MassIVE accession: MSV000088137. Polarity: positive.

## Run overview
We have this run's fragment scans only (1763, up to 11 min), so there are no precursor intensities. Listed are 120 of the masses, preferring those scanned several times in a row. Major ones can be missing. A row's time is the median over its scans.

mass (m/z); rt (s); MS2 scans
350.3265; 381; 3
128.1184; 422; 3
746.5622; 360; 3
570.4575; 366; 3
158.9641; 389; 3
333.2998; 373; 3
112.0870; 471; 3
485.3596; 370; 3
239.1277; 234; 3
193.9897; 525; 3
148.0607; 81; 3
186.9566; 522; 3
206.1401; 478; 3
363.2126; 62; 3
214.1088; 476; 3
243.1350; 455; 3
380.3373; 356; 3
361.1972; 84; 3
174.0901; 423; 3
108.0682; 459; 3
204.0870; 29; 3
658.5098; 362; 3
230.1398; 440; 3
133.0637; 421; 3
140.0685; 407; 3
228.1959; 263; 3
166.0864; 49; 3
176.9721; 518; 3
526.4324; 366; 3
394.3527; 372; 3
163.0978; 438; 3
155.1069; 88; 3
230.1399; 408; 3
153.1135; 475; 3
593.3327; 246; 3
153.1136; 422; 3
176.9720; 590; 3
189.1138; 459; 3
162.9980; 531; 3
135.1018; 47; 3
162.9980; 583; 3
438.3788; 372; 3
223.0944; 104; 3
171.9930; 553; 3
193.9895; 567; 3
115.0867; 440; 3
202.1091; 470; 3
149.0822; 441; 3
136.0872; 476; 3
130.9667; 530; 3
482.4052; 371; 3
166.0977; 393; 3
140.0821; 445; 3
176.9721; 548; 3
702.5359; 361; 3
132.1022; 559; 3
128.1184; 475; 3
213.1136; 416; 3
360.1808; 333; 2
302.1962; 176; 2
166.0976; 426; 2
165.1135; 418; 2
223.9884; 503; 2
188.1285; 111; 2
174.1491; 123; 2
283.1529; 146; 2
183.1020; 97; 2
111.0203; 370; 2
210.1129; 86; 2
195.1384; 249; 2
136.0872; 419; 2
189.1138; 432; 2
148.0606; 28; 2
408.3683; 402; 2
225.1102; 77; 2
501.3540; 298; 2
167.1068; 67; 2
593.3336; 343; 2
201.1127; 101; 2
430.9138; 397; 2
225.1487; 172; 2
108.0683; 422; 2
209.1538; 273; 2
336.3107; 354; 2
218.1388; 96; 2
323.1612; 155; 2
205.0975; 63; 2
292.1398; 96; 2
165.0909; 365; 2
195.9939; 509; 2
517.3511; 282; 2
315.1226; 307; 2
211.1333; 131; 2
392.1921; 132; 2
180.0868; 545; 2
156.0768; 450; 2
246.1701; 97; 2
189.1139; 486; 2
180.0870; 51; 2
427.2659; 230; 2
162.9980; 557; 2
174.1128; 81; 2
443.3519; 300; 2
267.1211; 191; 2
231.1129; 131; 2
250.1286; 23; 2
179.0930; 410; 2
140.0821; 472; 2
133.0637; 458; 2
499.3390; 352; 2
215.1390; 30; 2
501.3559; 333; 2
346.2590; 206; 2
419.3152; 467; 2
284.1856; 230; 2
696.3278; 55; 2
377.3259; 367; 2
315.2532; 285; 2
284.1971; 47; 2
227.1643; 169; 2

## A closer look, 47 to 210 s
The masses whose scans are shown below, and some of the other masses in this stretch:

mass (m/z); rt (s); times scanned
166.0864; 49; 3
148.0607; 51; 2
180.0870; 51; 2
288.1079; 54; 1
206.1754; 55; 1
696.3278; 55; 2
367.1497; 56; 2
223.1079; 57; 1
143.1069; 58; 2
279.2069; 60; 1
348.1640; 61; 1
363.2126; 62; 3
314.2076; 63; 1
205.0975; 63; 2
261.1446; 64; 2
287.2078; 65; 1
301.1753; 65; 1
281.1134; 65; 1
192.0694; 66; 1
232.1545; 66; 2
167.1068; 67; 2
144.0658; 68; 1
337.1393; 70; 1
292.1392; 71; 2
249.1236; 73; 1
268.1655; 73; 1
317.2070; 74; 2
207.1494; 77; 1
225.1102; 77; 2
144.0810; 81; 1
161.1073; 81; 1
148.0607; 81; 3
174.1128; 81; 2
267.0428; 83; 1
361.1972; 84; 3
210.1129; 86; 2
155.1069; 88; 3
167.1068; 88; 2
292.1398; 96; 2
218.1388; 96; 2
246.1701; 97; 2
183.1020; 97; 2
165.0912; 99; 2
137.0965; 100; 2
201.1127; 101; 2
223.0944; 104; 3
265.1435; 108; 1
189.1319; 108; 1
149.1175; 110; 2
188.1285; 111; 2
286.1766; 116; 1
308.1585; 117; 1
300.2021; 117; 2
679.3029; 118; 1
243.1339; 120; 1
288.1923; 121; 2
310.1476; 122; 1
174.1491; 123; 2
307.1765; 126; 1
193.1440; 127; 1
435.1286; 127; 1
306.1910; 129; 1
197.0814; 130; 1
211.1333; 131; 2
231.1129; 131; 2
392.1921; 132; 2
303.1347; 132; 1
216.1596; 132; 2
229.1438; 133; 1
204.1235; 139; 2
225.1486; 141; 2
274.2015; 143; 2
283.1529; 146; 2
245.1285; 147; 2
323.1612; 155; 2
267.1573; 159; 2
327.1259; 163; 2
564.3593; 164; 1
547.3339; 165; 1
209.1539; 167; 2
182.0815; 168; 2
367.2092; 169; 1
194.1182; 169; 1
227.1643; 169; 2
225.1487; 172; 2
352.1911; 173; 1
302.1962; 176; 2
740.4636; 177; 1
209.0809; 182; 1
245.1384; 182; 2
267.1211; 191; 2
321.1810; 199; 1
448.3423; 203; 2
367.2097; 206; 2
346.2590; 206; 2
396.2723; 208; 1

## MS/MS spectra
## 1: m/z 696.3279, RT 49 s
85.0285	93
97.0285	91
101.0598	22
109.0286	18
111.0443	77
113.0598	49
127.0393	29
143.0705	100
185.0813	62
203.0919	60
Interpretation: Likely formula C27H50O19 ([M+NH4]+, ion C27H54NO19+).
Peaks: 85.0285 C4H5O2+ | 97.0285 C5H5O2+ | 101.0598 C5H9O2+ | 109.0286 C6H5O2+ | 111.0443 C6H7O2+ | 113.0598 C6H9O2+ | 127.0393 C6H7O3+ | 143.0705 C7H11O3+ | 185.0813 C9H13O4+ | 203.0919 C9H15O5+

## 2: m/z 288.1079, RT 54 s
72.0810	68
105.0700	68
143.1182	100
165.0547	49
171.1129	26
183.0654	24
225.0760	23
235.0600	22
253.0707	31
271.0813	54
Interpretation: The ion is C12H18NO7+.
Peaks: 105.0700 C8H9+ | 165.0547 C9H9O3+ | 183.0654 C9H11O4+ | 225.0760 C11H13O5+ loss of CH5NO2 | 235.0600 C12H11O5+ loss of 2 H2O + NH3 | 253.0707 C12H13O6+ loss of H2O + NH3 | 271.0813 C12H15O7+ loss of NH3

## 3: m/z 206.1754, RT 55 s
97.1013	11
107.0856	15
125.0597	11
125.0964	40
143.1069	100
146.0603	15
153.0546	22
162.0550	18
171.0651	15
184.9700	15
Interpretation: Likely formula C10H20O3 ([M+NH4]+, ion C10H24NO3+).
Peaks: 97.1013 C7H13+ | 107.0856 C8H11+ | 125.0964 C8H13O+ | 143.1069 C8H15O2+

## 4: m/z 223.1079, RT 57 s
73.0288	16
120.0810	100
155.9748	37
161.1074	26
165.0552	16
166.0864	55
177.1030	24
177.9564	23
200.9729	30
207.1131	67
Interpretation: Likely formula C11H14N2O3 ([M+H]+, ion C11H15N2O3+).
Possible structures for C11H14N2O3 [M+H]+ (probability): Glycyl-phenylalanine, NCC(=O)NC(Cc1ccccc1)C(=O)O 25% | not listed 75%
Peaks: 73.0288 C3H5O2+ | 120.0810 C8H10N+ | 161.1074 C10H13N2+ loss of CH2O3 | 165.0552 C9H9O3+ loss of C2H6N2 | 166.0864 C9H12NO2+ loss of C2H3NO | 177.1030 C10H13N2O+ loss of CH2O2

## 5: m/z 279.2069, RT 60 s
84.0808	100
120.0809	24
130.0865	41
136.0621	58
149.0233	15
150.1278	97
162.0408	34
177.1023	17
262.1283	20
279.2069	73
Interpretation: Ion formula probably C16H27N2O2+.
Peaks: 84.0808 C5H10N+ | 120.0809 C8H10N+ | 130.0865 C6H12NO2+ | 150.1278 C10H16N+ | 177.1023 C10H13N2O+ | 279.2069 C16H27N2O2+ precursor

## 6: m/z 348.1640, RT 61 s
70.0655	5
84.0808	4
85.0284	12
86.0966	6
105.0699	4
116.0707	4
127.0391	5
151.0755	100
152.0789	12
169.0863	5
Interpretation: The ion is C15H26NO8+. Likely class: Organooxygen compounds.
Peaks: 85.0284 C4H5O2+ | 105.0699 C8H9+ | 127.0391 C6H7O3+ | 151.0755 C9H11O2+ | 169.0863 C9H13O3+

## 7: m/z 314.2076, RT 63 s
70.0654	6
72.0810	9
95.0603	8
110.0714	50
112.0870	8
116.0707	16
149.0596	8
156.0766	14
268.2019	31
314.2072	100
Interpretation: Level 3: related to the [M+H]+ ion of a known compound, CCCCCCCCC(=O)NC(Cc1c[nH]cn1)C(=O)O, with +H2O (+18.0106 Da). That gives C15H28N3O4+. The formula is firmer than the structure.
Peaks: 70.0654 C4H8N+ | 72.0810 C4H10N+ | 95.0603 C5H7N2+ | 110.0714 C5H8N3+ | 112.0870 C5H10N3+ | 116.0707 C5H10NO2+ | 156.0766 C6H10N3O2+ | 268.2019 C14H26N3O2+ loss of CH2O2 | 314.2072 C15H28N3O4+ precursor

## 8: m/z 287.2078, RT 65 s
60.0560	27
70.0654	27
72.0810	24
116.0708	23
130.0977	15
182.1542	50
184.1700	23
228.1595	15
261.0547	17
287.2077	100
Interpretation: Ion formula probably C13H27N4O3+.
Peaks: 70.0654 C4H8N+ | 72.0810 C4H10N+ | 116.0708 C5H10NO2+ | 130.0977 C5H12N3O+ | 182.1542 C11H20NO+ | 184.1700 C11H22NO+ | 228.1595 C12H22NO3+ loss of CH5N3 | 287.2077 C13H27N4O3+ precursor

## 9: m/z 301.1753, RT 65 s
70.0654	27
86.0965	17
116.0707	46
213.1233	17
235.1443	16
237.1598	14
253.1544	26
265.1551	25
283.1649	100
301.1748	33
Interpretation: The ion is C14H25N2O5+.
Peaks: 70.0654 C4H8N+ | 86.0965 C5H12N+ | 116.0707 C5H10NO2+ | 213.1233 C10H17N2O3+ loss of C4H8O2 | 235.1443 C13H19N2O2+ | 237.1598 C13H21N2O2+ loss of CH2O2 + H2O | 253.1544 C13H21N2O3+ loss of CH4O2 | 265.1551 C14H21N2O3+ loss of 2 H2O | 283.1649 C14H23N2O4+ loss of H2O | 301.1748 C14H25N2O5+ precursor

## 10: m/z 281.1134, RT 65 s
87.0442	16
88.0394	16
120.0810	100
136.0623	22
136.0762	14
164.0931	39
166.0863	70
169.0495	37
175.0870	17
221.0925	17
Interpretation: [M+H]+ of C13H16N2O5: Asp-Phe, NC(CC(=O)O)C(=O)NC(Cc1ccccc1)C(=O)O, or an isomer much like it.
Peaks: 87.0442 C4H7O2+ | 88.0394 C3H6NO2+ | 120.0810 C8H10N+ | 136.0623 C7H8N2O+• | 136.0762 C8H10NO+ | 166.0863 C9H12NO2+ | 169.0495 C8H9O4+ | 175.0870 C10H11N2O+ | 221.0925 C11H13N2O3+ loss of C2H4O2

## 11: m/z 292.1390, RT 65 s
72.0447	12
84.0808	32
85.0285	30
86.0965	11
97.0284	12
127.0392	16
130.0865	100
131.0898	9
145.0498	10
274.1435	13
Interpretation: Likely formula C12H21NO7 ([M+H]+, ion C12H22NO7+).
Peaks: 72.0447 C3H6NO+ | 84.0808 C5H10N+ | 85.0285 C4H5O2+ | 86.0965 C5H12N+ | 97.0284 C5H5O2+ | 127.0392 C6H7O3+ | 130.0865 C6H12NO2+ | 145.0498 C6H9O4+

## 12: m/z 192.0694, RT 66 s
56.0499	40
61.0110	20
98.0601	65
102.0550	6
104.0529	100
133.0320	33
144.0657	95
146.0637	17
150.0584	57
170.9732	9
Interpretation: Neutral formula C7H13NO3S ([M+H]+); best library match N-acetyl-dl-methionine, SMILES C(CCSC)(NC(C)=O)C(=O)O. Could also be CCCC(=O)NC(CS)C(=O)O.
Peaks: 56.0499 C3H6N+ | 61.0110 C2H5S+ | 98.0601 C5H8NO+ loss of C2H6O2S | 102.0550 C4H8NO2+ loss of C3H6OS | 104.0529 C4H10NS+ loss of C3H4O3 | 133.0320 C5H9O2S+ loss of C2H5NO | 144.0657 C6H10NO3+ loss of CH4S | 146.0637 C6H12NOS+ loss of CH2O2 | 150.0584 C5H12NO2S+ loss of C2H2O

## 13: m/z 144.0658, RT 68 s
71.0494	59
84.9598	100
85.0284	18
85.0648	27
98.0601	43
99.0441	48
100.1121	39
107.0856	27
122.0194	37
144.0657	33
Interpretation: Ion formula probably C6H10NO3+. Another ion of the same compound would help confirm this. Some main peaks are unassigned, so the spectrum may be mixed.

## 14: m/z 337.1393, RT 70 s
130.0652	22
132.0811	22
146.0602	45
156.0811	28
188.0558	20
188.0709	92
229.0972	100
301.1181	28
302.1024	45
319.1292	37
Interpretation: Likely formula C16H20N2O6 ([M+H]+, ion C16H21N2O6+). A better scan would help confirm this.
Peaks: 130.0652 C9H8N+ | 132.0811 C9H10N+ | 146.0602 C9H8NO+ | 156.0811 C11H10N+ | 188.0558 C7H10NO5+ | 188.0709 C11H10NO2+ | 229.0972 C13H13N2O2+ | 301.1181 C16H17N2O4+ loss of 2 H2O | 302.1024 C16H16NO5+ loss of H2O + NH3 | 319.1292 C16H19N2O5+ loss of H2O

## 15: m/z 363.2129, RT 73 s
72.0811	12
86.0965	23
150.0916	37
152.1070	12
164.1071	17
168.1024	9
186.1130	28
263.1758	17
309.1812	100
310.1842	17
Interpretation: Likely formula C16H30N2O7 ([M+H]+, ion C16H31N2O7+).
Peaks: 72.0811 C4H10N+ | 86.0965 C5H12N+ | 150.0916 C9H12NO+ | 152.1070 C9H14NO+ | 164.1071 C10H14NO+ | 168.1024 C9H14NO2+ | 186.1130 C9H16NO3+ | 263.1758 C15H23N2O2+ | 309.1812 C16H25N2O4+ loss of 3 H2O

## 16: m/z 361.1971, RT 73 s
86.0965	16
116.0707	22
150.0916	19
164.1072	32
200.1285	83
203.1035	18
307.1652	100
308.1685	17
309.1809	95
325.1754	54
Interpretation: Likely formula C16H28N2O7 ([M+H]+, ion C16H29N2O7+).
Peaks: 86.0965 C5H12N+ | 116.0707 C5H10NO2+ | 150.0916 C9H12NO+ | 164.1072 C10H14NO+ | 200.1285 C10H18NO3+ | 203.1035 C8H15N2O4+ | 307.1652 C16H23N2O4+ loss of 3 H2O | 325.1754 C16H25N2O5+ loss of 2 H2O

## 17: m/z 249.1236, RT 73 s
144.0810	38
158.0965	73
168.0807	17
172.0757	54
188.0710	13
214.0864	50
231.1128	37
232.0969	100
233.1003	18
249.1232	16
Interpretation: Likely formula C13H16N2O3 ([M+H]+, ion C13H17N2O3+).
Possible structures for C13H16N2O3 [M+H]+ (probability): 2-amino-3-[2-(2-hydroxyethyl)-1H-indol-3-yl]propanoic acid, NC(Cc1c(CCO)[nH]c2ccccc12)C(=O)O 19% | NC(CC12OCCC1Nc1ccccc12)C(=O)O 3% | NC(CC12CCOC1Nc1ccccc12)C(=O)O 3% | not listed 75%
Peaks: 144.0810 C10H10N+ | 158.0965 C11H12N+ loss of C2H5NO3 | 168.0807 C12H10N+ | 172.0757 C11H10NO+ loss of C2H7NO2 | 188.0710 C11H10NO2+ loss of C2H7NO | 214.0864 C13H12NO2+ loss of H2O + NH3 | 231.1128 C13H15N2O2+ loss of H2O | 232.0969 C13H14NO3+ loss of NH3 | 249.1232 C13H17N2O3+ precursor

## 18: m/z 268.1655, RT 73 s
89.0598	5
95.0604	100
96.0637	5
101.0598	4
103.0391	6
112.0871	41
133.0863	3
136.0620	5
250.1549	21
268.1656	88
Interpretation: Likely formula C13H21N3O3 ([M+H]+, ion C13H22N3O3+). Likely class: Fatty Acyls.
Possible structures for C13H21N3O3 [M+H]+ (probability): O=C(O)CCCCCCC(=O)NCCc1cnc[nH]1 (in silico) 18% | not listed 82%
Peaks: 95.0604 C5H7N2+ | 103.0391 C4H7O3+ | 112.0871 C5H10N3+ | 250.1549 C13H20N3O2+ loss of H2O | 268.1656 C13H22N3O3+ precursor

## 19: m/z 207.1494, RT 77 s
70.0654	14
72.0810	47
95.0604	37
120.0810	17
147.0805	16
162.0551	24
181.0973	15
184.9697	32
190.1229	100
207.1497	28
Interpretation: Likely formula C12H18N2O ([M+H]+, ion C12H19N2O+).
Possible structures for C12H18N2O [M+H]+ (probability): 2-(4-aminobutylamino)-1-phenylethanone, NCCCCNCC(=O)c1ccccc1 6% | N-(4-aminobutyl)-2-phenylacetamide, NCCCCNC(=O)Cc1ccccc1 (in silico) 4% | not listed 90%
Peaks: 70.0654 C4H8N+ | 72.0810 C4H10N+ | 95.0604 C5H7N2+ | 120.0810 C8H10N+ loss of C4H9NO | 147.0805 C10H11O+ loss of C2H8N2 | 190.1229 C12H16NO+ loss of NH3 | 207.1497 C12H19N2O+ precursor

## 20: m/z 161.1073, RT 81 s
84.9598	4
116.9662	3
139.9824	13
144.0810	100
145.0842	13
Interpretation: Likely formula C10H12N2 ([M+H]+, ion C10H13N2+). Likely class: Indoles and derivatives. A better scan would help confirm this.
Possible structures for C10H12N2 [M+H]+ (probability): Tryptamine, NCCc1c[nH]c2ccccc12 34% | 1-(1H-indol-3-yl)ethanamine, CC(N)c1c[nH]c2ccccc12 3% | not listed 63%
Peaks: 144.0810 C10H10N+ loss of NH3

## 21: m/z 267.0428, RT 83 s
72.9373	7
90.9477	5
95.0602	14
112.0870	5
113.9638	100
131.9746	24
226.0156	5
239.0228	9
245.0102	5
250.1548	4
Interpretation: Likely inorganic or metal-containing ion.

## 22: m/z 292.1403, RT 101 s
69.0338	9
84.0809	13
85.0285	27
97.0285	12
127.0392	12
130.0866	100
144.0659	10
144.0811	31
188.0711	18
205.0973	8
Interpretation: Likely formula C12H21NO7 ([M+H]+, ion C12H22NO7+).
Peaks: 69.0338 C4H5O+ | 84.0809 C5H10N+ | 85.0285 C4H5O2+ | 97.0285 C5H5O2+ | 127.0392 C6H7O3+ | 130.0866 C6H12NO2+ | 144.0659 C6H10NO3+ | 144.0811 C10H10N+ | 188.0711 C11H10NO2+

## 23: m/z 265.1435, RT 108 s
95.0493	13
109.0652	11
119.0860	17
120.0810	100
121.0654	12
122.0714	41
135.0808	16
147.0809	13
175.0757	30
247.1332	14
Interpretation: Mass differences fit H2O to 247.1332, C6H10O4 to 119.0860. Fragments with one fitting formula: 135.0808 C9H11O+, 122.0714 C6H8N3+, 121.0654 C8H9O+, 120.0810 C8H10N+, 119.0860 C9H11+, 109.0652 C7H9O+, 95.0493 C6H7O+. Often a marker: 120.0810 (phenylalanine immonium); isomers are possible.

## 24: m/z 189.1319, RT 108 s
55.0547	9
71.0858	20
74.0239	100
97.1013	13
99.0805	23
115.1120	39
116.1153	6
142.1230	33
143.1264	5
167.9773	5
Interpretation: [M+H]+ of C9H17NO3; best candidate, uncertain: 2-amino-4-oxononanoic acid, CCCCCC(=O)CC(N)C(=O)O. What was isolated is the M+1 isotope of that ion.

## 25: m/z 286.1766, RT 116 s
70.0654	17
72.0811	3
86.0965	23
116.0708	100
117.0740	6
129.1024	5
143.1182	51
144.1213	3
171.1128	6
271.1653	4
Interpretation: [M+H]+ of C13H23N3O4; a weak lead is Ala-Val-Pro, CC(N)C(=O)NC(C(=O)N1CCCC1C(=O)O)C(C)C or something close to it. Likely class: Carboxylic acids and derivatives.
Peaks: 70.0654 C4H8N+ | 86.0965 C5H12N+ | 116.0708 C5H10NO2+ | 129.1024 C6H13N2O+ | 143.1182 C7H15N2O+ | 171.1128 C8H15N2O2+

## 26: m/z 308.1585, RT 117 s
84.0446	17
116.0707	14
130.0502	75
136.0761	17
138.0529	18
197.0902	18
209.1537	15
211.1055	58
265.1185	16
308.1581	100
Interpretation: Elutes with scan 25, and the two masses fit one molecule, C13H23N3O4, as [M+H]+ there and [M+Na]+ here. The ion is then C13H23N3NaO4+.
Peaks: 84.0446 C4H6NO+ | 116.0707 C5H10NO2+ | 130.0502 C5H8NO3+ | 136.0761 C8H10NO+ | 138.0529 C5H9NNaO2+ | 197.0902 C7H14N2NaO3+ | 211.1055 C8H16N2NaO3+ loss of C5H7NO | 308.1581 C13H23N3NaO4+ precursor

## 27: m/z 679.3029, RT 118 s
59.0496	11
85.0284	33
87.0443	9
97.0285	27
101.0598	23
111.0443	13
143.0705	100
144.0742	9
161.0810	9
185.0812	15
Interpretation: Fragments with one fitting formula: 161.0810 C7H13O4+, 143.0705 C7H11O3+, 111.0443 C6H7O2+, 101.0598 C5H9O2+, 97.0285 C5H5O2+, 87.0443 C4H7O2+, 85.0284 C4H5O2+, 59.0496 C3H7O+.

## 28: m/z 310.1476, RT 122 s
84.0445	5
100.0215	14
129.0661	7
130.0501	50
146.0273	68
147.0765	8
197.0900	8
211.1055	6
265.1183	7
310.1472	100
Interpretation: Fragments with one fitting formula: 147.0765 C5H11N2O3+, 130.0501 C5H8NO3+, 129.0661 C5H9N2O2+, 84.0445 C4H6NO+. Formula candidates: C16H24NO3S+, score 0.25.

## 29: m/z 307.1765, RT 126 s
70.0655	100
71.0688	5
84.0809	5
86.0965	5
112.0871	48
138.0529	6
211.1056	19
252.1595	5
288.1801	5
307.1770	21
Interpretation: Fragments with one fitting formula: 112.0871 C5H10N3+, 84.0809 C5H10N+, 70.0655 C4H8N+. Often a marker: 70.0655 (proline immonium); isomers are possible. Formula candidates: C15H23N4O3+, score 0.14.

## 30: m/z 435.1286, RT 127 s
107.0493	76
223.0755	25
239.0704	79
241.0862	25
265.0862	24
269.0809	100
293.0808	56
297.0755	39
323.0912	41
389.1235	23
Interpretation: Mass differences fit CH2O2 to 389.1235. Fragments with one fitting formula: 107.0493 C7H7O+. Formula candidates: C22H19N4O6+, score 0.08.

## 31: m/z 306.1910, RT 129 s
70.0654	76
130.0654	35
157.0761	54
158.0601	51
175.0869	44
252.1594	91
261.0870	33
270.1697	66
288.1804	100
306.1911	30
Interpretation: Ion formula probably C14H28NO6+.
Peaks: 70.0654 C4H8N+ | 130.0654 C9H8N+ | 158.0601 C10H8NO+ | 252.1594 C14H22NO3+ loss of 3 H2O | 270.1697 C14H24NO4+ loss of 2 H2O | 288.1804 C14H26NO5+ loss of H2O | 306.1911 C14H28NO6+ precursor

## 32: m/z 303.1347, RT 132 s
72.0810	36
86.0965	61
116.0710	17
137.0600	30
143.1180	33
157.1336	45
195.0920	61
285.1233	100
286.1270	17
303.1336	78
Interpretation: [M+H]+ of C16H18N2O4; best candidate, uncertain: Aspergillspin B, OCC(O)C(O)CC(O)c1nccc2c1[nH]c1ccccc12.
Possible structures for C16H18N2O4 [M+H]+ (probability): Aspergillspin B, OCC(O)C(O)CC(O)c1nccc2c1[nH]c1ccccc12 58% | not listed 42%
Peaks: 72.0810 C4H10N+ | 86.0965 C5H12N+ | 116.0710 C5H10NO2+ | 137.0600 C8H9O2+ | 195.0920 C13H11N2+ | 285.1233 C16H17N2O3+ loss of H2O | 303.1336 C16H19N2O4+ precursor

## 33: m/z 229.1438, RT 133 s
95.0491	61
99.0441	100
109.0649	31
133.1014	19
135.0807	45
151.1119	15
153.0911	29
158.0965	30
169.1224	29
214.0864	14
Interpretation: Mass differences fit C2H4O2 to 169.1224. Fragments with one fitting formula: 169.1224 C10H17O2+, 158.0965 C11H12N+, 151.1119 C10H15O+, 109.0649 C7H9O+, 99.0441 C5H7O2+, 95.0491 C6H7O+.

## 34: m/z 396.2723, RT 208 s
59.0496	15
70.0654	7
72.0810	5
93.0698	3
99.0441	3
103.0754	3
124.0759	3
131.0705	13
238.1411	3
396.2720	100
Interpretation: Ion formula probably C20H39NNaO5+. Another ion of the same compound would help confirm this.
Peaks: 59.0496 C3H7O+ | 70.0654 C4H8N+ | 72.0810 C4H10N+ | 93.0698 C7H9+ | 99.0441 C5H7O2+ | 103.0754 C5H11O2+ | 124.0759 C7H10NO+ | 131.0705 C6H11O3+ | 238.1411 C11H21NNaO3+ | 396.2720 C20H39NNaO5+ precursor

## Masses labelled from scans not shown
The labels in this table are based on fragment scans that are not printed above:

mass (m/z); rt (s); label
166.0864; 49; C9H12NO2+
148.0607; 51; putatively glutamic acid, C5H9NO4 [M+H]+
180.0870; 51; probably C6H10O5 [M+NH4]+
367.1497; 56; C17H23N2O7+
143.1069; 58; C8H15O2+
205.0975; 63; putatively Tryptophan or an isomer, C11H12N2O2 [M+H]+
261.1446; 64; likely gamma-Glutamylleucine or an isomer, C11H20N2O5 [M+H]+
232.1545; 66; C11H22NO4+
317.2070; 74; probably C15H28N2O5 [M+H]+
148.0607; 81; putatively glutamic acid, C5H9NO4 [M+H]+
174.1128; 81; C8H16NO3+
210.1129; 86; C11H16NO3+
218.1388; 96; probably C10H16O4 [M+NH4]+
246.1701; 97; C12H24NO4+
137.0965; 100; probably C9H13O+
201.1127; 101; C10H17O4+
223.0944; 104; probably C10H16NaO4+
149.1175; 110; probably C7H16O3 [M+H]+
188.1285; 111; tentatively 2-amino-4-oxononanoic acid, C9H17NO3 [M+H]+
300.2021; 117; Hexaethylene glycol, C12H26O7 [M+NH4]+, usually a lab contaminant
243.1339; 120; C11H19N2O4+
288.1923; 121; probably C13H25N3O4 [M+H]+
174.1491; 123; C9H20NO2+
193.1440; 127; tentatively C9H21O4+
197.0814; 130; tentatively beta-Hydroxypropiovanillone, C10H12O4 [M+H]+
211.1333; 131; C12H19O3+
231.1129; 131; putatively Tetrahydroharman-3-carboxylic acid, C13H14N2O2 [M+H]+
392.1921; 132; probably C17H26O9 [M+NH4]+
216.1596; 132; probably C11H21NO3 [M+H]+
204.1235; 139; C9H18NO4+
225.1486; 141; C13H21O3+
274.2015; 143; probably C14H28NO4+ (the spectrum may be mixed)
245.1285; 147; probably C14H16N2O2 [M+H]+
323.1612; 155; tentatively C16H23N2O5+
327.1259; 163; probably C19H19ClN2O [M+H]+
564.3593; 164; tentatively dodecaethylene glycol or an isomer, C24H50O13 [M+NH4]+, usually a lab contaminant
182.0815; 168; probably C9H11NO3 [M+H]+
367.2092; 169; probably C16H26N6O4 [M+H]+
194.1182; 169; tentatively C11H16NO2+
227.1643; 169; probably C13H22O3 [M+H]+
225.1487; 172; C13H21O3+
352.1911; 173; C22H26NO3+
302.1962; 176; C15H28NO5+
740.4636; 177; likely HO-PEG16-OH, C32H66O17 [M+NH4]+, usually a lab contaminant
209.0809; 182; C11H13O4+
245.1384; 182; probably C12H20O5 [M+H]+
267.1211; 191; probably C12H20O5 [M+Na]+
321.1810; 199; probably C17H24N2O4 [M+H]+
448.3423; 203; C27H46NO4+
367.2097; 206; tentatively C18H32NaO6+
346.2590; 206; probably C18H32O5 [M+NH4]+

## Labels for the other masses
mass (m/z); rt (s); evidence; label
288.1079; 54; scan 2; C12H18NO7+
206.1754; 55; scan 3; probably C10H20O3 [M+NH4]+
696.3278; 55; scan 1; probably C27H50O19 [M+NH4]+
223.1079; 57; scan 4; probably C11H14N2O3 [M+H]+
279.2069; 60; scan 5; tentatively C16H27N2O2+
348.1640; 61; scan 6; C15H26NO8+
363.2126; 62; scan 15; probably C16H30N2O7 [M+H]+
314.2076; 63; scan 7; C15H28N3O4+
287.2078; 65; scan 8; tentatively C13H27N4O3+
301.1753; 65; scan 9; C14H25N2O5+
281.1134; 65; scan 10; Asp-Phe or an isomer, C13H16N2O5 [M+H]+
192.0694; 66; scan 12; putatively N-acetyl-dl-methionine or an isomer, C7H13NO3S [M+H]+
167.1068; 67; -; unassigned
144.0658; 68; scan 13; tentatively C6H10NO3+ (the spectrum may be mixed)
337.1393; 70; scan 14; probably C16H20N2O6 [M+H]+
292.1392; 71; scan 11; probably C12H21NO7 [M+H]+
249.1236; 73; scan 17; probably C13H16N2O3 [M+H]+
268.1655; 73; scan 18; probably C13H21N3O3 [M+H]+
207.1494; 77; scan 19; probably C12H18N2O [M+H]+
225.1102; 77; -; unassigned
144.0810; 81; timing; probably [M+H-NH3]+ of the molecule that gives 161.1073 (C10H12N2)
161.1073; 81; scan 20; probably C10H12N2 [M+H]+
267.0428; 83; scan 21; probably an inorganic or metal-containing ion
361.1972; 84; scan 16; probably C16H28N2O7 [M+H]+
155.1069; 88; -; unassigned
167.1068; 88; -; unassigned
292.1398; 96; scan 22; probably C12H21NO7 [M+H]+
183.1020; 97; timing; probably [M+H-H2O]+ of the molecule that gives 218.1388 (C10H16O4)
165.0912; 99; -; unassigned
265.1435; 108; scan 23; unassigned
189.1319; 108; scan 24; perhaps an isotope peak of C9H18NO3+
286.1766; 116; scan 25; tentatively Ala-Val-Pro or an isomer, C13H23N3O4 [M+H]+
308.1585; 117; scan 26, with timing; probably [M+Na]+ of the molecule that gives 286.1766 (tentatively Ala-Val-Pro or an isomer)
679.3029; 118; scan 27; unassigned
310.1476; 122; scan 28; unassigned
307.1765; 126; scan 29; unassigned
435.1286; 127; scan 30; unassigned
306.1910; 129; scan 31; tentatively C14H28NO6+
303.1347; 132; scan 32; tentatively Aspergillspin B, C16H18N2O4 [M+H]+
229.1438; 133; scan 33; unassigned
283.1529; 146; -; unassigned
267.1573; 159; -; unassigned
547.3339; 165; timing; probably [M+H]+ of the molecule that gives 564.3593 (tentatively dodecaethylene glycol or an isomer), usually a lab contaminant
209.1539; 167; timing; probably [M+H-H2O]+ of the molecule that gives 227.1643 (C13H22O3)
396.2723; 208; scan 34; tentatively C20H39NNaO5+

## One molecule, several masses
- At 81 s, 2 masses probably come from one molecule, C10H12N2: 161.1073 [M+H]+ and 144.0810 [M+H-NH3]+.
- At 96 s, 2 masses probably come from one molecule, C10H16O4: 218.1388 [M+NH4]+ and 183.1020 [M+H-H2O]+.
- At 116 s, 2 masses probably come from one molecule, tentatively Ala-Val-Pro or an isomer (C13H23N3O4): 286.1766 [M+H]+ and 308.1585 [M+Na]+.
- At 164 s, 2 masses probably come from one molecule, tentatively dodecaethylene glycol or an isomer (C24H50O13), usually a lab contaminant: 564.3593 [M+NH4]+ and 547.3339 [M+H]+.
- At 169 s, 2 masses probably come from one molecule, C13H22O3: 227.1643 [M+H]+ and 209.1539 [M+H-H2O]+.